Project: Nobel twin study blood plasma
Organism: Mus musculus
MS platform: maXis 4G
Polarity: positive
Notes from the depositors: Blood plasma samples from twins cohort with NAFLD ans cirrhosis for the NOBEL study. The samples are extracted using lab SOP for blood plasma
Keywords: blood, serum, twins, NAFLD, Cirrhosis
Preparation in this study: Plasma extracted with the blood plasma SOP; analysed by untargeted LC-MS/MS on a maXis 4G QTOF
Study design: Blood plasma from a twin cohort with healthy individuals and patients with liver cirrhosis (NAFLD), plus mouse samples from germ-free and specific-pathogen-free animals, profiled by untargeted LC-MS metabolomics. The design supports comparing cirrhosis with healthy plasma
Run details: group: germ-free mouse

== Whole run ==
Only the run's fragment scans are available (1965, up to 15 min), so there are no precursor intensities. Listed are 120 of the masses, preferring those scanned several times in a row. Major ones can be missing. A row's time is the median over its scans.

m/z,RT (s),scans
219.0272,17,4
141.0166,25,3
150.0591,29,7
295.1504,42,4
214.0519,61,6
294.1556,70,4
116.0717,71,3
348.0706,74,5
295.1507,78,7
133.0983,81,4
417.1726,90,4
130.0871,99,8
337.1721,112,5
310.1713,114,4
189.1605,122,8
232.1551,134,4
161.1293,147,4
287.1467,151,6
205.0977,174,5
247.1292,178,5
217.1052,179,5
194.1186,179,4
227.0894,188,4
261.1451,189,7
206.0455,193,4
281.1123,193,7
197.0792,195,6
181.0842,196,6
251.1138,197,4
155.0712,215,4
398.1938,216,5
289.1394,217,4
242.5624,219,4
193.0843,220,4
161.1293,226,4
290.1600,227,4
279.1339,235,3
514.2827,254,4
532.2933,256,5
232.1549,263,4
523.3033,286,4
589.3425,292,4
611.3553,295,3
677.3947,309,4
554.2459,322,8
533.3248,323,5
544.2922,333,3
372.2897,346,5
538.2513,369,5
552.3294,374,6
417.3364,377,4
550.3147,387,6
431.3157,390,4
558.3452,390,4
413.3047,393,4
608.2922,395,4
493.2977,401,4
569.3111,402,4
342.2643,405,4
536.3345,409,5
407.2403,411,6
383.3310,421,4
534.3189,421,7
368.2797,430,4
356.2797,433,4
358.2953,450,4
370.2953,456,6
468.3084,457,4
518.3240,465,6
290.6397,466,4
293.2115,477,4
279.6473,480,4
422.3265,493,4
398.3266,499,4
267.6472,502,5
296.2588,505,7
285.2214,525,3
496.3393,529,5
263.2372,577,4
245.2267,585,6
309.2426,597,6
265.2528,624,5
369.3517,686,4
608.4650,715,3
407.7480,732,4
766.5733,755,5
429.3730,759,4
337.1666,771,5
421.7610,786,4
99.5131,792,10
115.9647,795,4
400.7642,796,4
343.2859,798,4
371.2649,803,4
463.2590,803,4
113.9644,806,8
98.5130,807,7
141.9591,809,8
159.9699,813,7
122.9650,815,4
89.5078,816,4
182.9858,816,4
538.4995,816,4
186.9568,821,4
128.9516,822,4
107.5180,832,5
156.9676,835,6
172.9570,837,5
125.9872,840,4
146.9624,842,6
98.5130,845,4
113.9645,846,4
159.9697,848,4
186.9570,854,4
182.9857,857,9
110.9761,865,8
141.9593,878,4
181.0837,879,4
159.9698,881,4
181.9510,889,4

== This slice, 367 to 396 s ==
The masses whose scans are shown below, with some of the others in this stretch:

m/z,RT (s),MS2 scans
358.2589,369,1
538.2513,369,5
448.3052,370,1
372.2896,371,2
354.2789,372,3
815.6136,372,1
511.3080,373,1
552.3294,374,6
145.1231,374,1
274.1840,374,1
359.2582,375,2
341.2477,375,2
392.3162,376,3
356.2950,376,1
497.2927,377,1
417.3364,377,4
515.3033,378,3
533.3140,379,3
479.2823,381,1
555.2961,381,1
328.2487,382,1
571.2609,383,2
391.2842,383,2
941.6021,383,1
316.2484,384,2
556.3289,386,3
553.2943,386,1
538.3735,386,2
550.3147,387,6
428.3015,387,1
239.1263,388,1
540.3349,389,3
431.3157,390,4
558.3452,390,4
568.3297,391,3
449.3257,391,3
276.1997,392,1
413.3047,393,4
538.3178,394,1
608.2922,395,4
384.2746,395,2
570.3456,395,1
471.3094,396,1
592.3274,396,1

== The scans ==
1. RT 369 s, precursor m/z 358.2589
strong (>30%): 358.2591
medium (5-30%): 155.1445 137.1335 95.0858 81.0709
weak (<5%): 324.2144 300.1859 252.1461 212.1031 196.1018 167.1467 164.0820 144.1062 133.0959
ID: Ion formula probably C19H36NO5+.
Peaks: 358.2591 C19H36NO5+ (precursor); 155.1445 C10H19O+; 137.1335 C10H17+; 95.0858 C7H11+; 81.0709 C6H9+

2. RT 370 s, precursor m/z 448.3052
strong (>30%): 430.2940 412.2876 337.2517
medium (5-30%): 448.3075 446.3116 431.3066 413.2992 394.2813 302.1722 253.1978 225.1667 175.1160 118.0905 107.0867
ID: Likely formula C26H41NO5 ([M+H]+, ion C26H42NO5+).

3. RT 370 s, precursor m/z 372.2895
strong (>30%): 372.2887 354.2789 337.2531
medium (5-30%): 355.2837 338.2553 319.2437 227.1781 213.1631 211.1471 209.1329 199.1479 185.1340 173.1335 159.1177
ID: Composition C24H38NO2+; not identified further. This scan alone may not settle the call.

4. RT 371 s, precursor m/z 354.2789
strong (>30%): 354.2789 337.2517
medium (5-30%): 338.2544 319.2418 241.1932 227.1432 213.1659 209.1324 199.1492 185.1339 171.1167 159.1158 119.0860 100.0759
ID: Ion formula probably C24H36NO+.
Structure candidates for C24H39NO3 [M+H-2H2O]+, most likely first: CC(CCC(N)=O)C1CCC2C3CCC4CC(=O)CCC4(C)C3CC(O)C12C (in silico): 0.14; something else: 0.86
Peaks: 354.2789 C24H36NO+ (precursor); 227.1432 C16H19O+; 213.1659 C16H21+; 209.1324 C16H17+; 199.1492 C15H19+; 185.1339 C14H17+; 171.1167 C13H15+; 119.0860 C9H11+; 100.0759 C5H10NO+

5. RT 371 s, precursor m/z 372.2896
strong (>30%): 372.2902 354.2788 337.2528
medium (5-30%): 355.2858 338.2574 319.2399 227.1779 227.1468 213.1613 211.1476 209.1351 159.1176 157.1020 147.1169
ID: Composition C24H38NO2+; not identified further. This scan alone may not settle the call.

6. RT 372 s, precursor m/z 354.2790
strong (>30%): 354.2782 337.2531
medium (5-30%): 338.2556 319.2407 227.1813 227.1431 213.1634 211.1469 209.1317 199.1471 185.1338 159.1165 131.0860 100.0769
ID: Mass differences fit NH3 to 337.2531. Low-mass fragments fit 131.0860 C10H11+, 100.0769 C5H10NO+. No confident formula. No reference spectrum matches.

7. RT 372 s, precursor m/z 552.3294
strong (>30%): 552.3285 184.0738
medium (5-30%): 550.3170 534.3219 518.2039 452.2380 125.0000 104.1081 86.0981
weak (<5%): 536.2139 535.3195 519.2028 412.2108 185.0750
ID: Low-mass fragments fit 104.1081 C5H14NO+. Tentative formulas, best first: C31H47NNaO6+, score 0.09. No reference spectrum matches.

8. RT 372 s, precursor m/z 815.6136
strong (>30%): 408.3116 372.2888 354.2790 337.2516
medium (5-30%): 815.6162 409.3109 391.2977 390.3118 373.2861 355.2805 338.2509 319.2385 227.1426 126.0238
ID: Likely formula C24H41NO4 ([2M+H]+, ion C48H83N2O8+). Class: Steroids and steroid derivatives. This ion alone may not settle the call.
Peaks: 815.6162 C48H83N2O8+ (precursor); 409.3109 C28H41O2+; 408.3116 C24H42NO4+; 391.2977 C23H39N2O3+; 373.2861 C23H37N2O2+; 338.2509 C23H32NO+; 337.2516 C19H33N2O3+; 319.2385 C19H31N2O2+

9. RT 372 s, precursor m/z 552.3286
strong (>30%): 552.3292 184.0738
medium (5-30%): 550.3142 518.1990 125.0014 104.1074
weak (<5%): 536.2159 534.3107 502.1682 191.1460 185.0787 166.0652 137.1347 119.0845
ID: A weak lead: LPC 18:2;O2, C26H50NO9P, [M+H]+. This scan alone may not settle the call.
Peaks: 552.3292 C26H51NO9P+ (precursor); 184.0738 C5H15NO4P+; 125.0014 C2H6O4P+; 104.1074 C5H14NO+

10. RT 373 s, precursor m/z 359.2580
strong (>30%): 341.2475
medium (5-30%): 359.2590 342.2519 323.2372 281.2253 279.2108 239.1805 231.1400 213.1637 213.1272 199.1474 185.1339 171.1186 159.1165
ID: Composition C23H35O3+; not identified further. Class: Steroids and steroid derivatives.
Peaks: 359.2590 C23H35O3+ (precursor); 341.2475 C23H33O2+; 323.2372 C23H31O+; 279.2108 C21H27+; 239.1805 C18H23+; 231.1400 C15H19O2+; 213.1637 C16H21+; 185.1339 C14H17+; 171.1186 C13H15+

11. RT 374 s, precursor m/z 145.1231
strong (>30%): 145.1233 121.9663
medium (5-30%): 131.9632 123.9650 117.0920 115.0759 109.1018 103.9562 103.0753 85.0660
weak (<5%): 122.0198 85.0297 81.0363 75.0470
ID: Likely formula C8H16O2 ([M+H]+, ion C8H17O2+).

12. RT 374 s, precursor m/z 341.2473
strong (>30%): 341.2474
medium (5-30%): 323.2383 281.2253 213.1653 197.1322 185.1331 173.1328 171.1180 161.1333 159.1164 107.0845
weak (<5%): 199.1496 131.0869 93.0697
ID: Composition C23H33O2+; not identified further.
Peaks: 341.2474 C23H33O2+ (precursor); 323.2383 C23H31O+; 213.1653 C16H21+; 199.1496 C15H19+; 185.1331 C14H17+; 173.1328 C13H17+; 171.1180 C13H15+; 161.1333 C12H17+; 131.0869 C10H11+; 93.0697 C7H9+

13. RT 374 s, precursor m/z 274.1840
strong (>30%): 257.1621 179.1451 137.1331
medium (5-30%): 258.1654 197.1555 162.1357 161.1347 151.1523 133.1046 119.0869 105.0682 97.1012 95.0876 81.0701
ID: Low-mass fragments fit 137.1331 C10H17+, 97.1012 C7H13+, 81.0701 C6H9+. No confident formula. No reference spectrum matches.

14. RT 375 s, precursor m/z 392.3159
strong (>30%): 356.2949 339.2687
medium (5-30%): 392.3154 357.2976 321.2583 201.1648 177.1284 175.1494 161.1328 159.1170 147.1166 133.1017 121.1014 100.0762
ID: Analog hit: a known compound | CC(CCC(=O)O)C1CCC2C3CCC4C(O)C(O)CCC4(C)C3CCC12C | [M+H]+ | delta -0.9840 | +HN -O. That gives C24H41NO3 ([M+H]+). Probably O replaced by NH (such as acid to amide); the site is not known. The formula is firmer than the structure.
Peaks: 392.3154 C24H42NO3+ (precursor); 356.2949 C24H38NO+; 339.2687 C24H35O+; 321.2583 C24H33+; 201.1648 C15H21+; 177.1284 C12H17O+; 175.1494 C13H19+; 161.1328 C12H17+; 159.1170 C12H15+; 133.1017 C10H13+; 121.1014 C9H13+

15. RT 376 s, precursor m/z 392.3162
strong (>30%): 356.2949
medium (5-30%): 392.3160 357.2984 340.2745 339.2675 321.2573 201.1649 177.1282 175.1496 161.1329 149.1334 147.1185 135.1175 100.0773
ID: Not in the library, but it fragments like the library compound (CC(CCC(=O)O)C1CCC2C3CCC4C(O)C(O)CCC4(C)C3CCC12C) offset by -0.9840 = +HN -O. That gives C24H41NO3 ([M+H]+). Most simply O replaced by NH (such as acid to amide), position undetermined. The formula is firmer than the structure.
Peaks: 392.3160 C24H42NO3+ (precursor); 356.2949 C24H38NO+; 201.1649 C15H21+; 177.1282 C12H17O+; 175.1496 C13H19+; 161.1329 C12H17+; 149.1334 C11H17+; 147.1185 C11H15+; 135.1175 C10H15+

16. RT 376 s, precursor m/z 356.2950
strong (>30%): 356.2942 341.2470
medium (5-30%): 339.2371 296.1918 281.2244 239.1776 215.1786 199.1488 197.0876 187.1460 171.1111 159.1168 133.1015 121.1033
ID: Low-mass fragments fit 133.1015 C10H13+. No confident formula. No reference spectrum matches.

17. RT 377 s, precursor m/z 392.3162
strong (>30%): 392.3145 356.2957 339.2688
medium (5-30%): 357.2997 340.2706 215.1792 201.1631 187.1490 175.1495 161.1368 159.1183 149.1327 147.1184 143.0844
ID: Level 3: related to the [M+H]+ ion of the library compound, CC(CCC(=O)O)C1CCC2C3CCC4C(O)C(O)CCC4(C)C3CCC12C, with +HN -O (-0.9840 Da). So [M+H]+ of C24H41NO3. The formula is firmer than the structure.
Peaks: 392.3145 C24H42NO3+ (precursor); 356.2957 C24H38NO+; 339.2688 C24H35O+; 187.1490 C14H19+; 175.1495 C13H19+; 159.1183 C12H15+; 149.1327 C11H17+; 147.1184 C11H15+

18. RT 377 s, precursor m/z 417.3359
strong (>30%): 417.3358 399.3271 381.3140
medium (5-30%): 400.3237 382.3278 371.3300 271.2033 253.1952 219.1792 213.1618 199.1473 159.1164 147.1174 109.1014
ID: Mass differences fit H2O to 399.3271. Low-mass fragments fit 147.1174 C11H15+, 109.1014 C8H13+. No confident formula. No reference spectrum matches.

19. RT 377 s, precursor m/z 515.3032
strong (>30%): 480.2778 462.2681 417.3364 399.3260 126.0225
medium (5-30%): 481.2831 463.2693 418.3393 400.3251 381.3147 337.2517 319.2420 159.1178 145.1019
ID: Composition C27H47O7S+; not identified further.

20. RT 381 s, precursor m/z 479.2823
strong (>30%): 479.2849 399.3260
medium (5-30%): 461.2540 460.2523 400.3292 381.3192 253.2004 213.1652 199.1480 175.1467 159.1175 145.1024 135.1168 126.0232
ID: Ion formula probably C27H43O5S+.

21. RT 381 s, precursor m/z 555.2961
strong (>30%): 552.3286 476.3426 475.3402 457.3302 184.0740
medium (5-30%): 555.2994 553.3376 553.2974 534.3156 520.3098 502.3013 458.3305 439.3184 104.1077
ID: Mass differences fit SO3 to 475.3402. Low-mass fragments fit 104.1077 C5H14NO+. No confident formula. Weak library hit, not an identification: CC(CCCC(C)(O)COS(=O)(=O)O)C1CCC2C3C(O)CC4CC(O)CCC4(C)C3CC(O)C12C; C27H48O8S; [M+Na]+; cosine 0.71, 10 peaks.

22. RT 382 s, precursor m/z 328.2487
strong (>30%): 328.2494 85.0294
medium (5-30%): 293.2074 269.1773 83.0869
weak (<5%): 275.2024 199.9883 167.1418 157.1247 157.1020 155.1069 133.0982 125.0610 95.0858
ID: Ion formula probably C18H34NO4+.
Peaks: 328.2494 C18H34NO4+ (precursor); 275.2024 C18H27O2+; 269.1773 C15H25O4+; 157.1020 C12H13+; 155.1069 C9H15O2+; 125.0610 C7H9O2+; 95.0858 C7H11+; 85.0294 C4H5O2+; 83.0869 C6H11+

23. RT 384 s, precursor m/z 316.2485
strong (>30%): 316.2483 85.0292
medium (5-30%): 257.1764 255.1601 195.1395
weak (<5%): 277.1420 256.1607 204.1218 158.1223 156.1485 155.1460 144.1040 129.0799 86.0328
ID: Level 3: CAR 10:0 | C17H33NO4 | [M+H]+.
Peaks: 316.2483 C17H34NO4+ (precursor); 257.1764 C14H25O4+; 85.0292 C4H5O2+

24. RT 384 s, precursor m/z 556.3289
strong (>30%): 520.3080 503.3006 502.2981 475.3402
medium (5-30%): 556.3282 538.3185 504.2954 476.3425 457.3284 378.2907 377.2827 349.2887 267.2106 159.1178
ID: Mass differences fit 3 H2O to 502.2981. Low-mass fragments fit 159.1178 C12H15+. No confident formula. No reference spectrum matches.

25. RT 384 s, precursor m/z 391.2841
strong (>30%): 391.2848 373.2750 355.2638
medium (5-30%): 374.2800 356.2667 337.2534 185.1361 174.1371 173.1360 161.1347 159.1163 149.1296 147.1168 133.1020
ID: Composition C24H39O4+; not identified further. This scan alone may not settle the call.
Peaks: 391.2848 C24H39O4+ (precursor); 373.2750 C24H37O3+; 355.2638 C24H35O2+; 337.2534 C24H33O+; 147.1168 C11H15+; 133.1020 C10H13+

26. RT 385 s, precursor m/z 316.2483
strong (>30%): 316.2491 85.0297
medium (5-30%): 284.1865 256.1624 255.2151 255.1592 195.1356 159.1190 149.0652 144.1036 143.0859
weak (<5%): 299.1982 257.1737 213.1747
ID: Composition C17H34NO4+; not identified further. Class: Fatty Acyls.
Peaks: 316.2491 C17H34NO4+ (precursor); 144.1036 C7H14NO2+; 143.0859 C11H11+; 85.0297 C4H5O2+

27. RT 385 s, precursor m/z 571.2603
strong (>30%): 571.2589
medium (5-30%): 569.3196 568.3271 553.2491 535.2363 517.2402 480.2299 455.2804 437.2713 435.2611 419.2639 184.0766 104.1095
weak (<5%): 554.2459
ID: No confident formula. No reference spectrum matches.

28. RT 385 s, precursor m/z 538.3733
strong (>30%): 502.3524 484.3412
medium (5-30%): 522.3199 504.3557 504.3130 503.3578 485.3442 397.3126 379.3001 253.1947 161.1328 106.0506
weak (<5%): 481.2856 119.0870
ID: Composition C30H52NO7+; not identified further.

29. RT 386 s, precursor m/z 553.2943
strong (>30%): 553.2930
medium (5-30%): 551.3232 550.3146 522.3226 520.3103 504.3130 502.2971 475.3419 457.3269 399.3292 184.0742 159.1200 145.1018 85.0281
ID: Low-mass fragments fit 145.1018 C11H13+, 85.0281 C4H5O2+. No confident formula. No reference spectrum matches.

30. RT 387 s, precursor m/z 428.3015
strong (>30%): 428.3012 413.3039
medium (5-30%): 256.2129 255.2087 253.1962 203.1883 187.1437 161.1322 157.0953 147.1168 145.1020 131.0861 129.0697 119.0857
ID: Low-mass fragments fit 147.1168 C11H15+, 145.1020 C11H13+, 131.0861 C10H11+, 129.0697 C10H9+, 119.0857 C9H11+. No confident formula. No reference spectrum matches.

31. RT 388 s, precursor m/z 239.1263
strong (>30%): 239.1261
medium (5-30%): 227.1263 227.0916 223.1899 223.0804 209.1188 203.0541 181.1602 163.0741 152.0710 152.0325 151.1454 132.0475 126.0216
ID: Ion formula probably C11H20NaO4+. This ion alone may not settle the call.

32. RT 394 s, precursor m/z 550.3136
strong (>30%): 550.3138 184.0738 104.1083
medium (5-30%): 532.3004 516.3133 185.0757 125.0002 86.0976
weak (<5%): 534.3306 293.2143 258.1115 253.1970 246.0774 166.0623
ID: Likely formula C26H48NO9P ([M+H]+, ion C26H49NO9P+). Class: Glycerophospholipids.
Peaks: 550.3138 C26H49NO9P+ (precursor); 184.0738 C5H15NO4P+; 125.0002 C2H6O4P+; 104.1083 C5H14NO+; 86.0976 C5H12N+

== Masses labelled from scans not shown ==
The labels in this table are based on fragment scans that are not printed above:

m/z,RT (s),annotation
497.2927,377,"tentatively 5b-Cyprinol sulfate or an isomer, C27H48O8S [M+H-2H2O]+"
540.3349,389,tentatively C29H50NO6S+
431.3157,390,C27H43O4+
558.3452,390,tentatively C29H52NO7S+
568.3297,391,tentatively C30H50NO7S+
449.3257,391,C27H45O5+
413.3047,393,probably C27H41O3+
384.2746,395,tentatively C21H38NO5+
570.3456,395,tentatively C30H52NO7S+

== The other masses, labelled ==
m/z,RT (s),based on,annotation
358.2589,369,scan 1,tentatively C19H36NO5+
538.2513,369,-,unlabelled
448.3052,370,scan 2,probably C26H41NO5 [M+H]+
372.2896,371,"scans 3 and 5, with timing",probably [M+H-2H2O]+ of the molecule that gives 815.6136 (C24H41NO4)
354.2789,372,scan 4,tentatively C24H36NO+
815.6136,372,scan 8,probably C24H41NO4 [2M+H]+
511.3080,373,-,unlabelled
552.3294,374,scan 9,"tentatively LPC 18:2;O2, C26H50NO9P [M+H]+"
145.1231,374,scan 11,probably C8H16O2 [M+H]+
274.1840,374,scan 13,unlabelled
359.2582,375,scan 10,C23H35O3+
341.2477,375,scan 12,C23H33O2+
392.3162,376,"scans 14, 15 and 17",probably C24H41NO3 [M+H]+
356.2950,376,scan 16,unlabelled
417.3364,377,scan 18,unlabelled
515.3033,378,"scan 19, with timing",probably [M+H-H2O]+ of the molecule that gives 497.2927 (tentatively 5b-Cyprinol sulfate or an isomer)
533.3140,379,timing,probably [M+H]+ of the molecule that gives 497.2927 (tentatively 5b-Cyprinol sulfate or an isomer)
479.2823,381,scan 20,tentatively C27H43O5S+
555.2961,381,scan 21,unlabelled
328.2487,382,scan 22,tentatively C18H34NO4+
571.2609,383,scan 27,unlabelled
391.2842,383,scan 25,probably C24H39O4+
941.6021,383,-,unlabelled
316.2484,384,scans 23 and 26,"CAR 10:0, C17H33NO4 [M+H]+"
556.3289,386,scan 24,unlabelled
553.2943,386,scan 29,unlabelled
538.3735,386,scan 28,probably C30H52NO7+
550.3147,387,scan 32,probably C26H48NO9P [M+H]+
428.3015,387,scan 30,unlabelled
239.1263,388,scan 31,tentatively C11H20NaO4+
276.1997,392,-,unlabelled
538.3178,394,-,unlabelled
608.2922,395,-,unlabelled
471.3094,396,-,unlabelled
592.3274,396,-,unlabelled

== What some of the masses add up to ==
- At 372 s, 2 masses probably come from one molecule, C24H41NO4: 815.6136 [2M+H]+ and 372.2896 [M+H-2H2O]+.
- At 377 s, 3 masses probably come from one molecule, tentatively 5b-Cyprinol sulfate or an isomer (C27H48O8S): 497.2927 [M+H-2H2O]+, 533.3140 [M+H]+ and 515.3033 [M+H-H2O]+.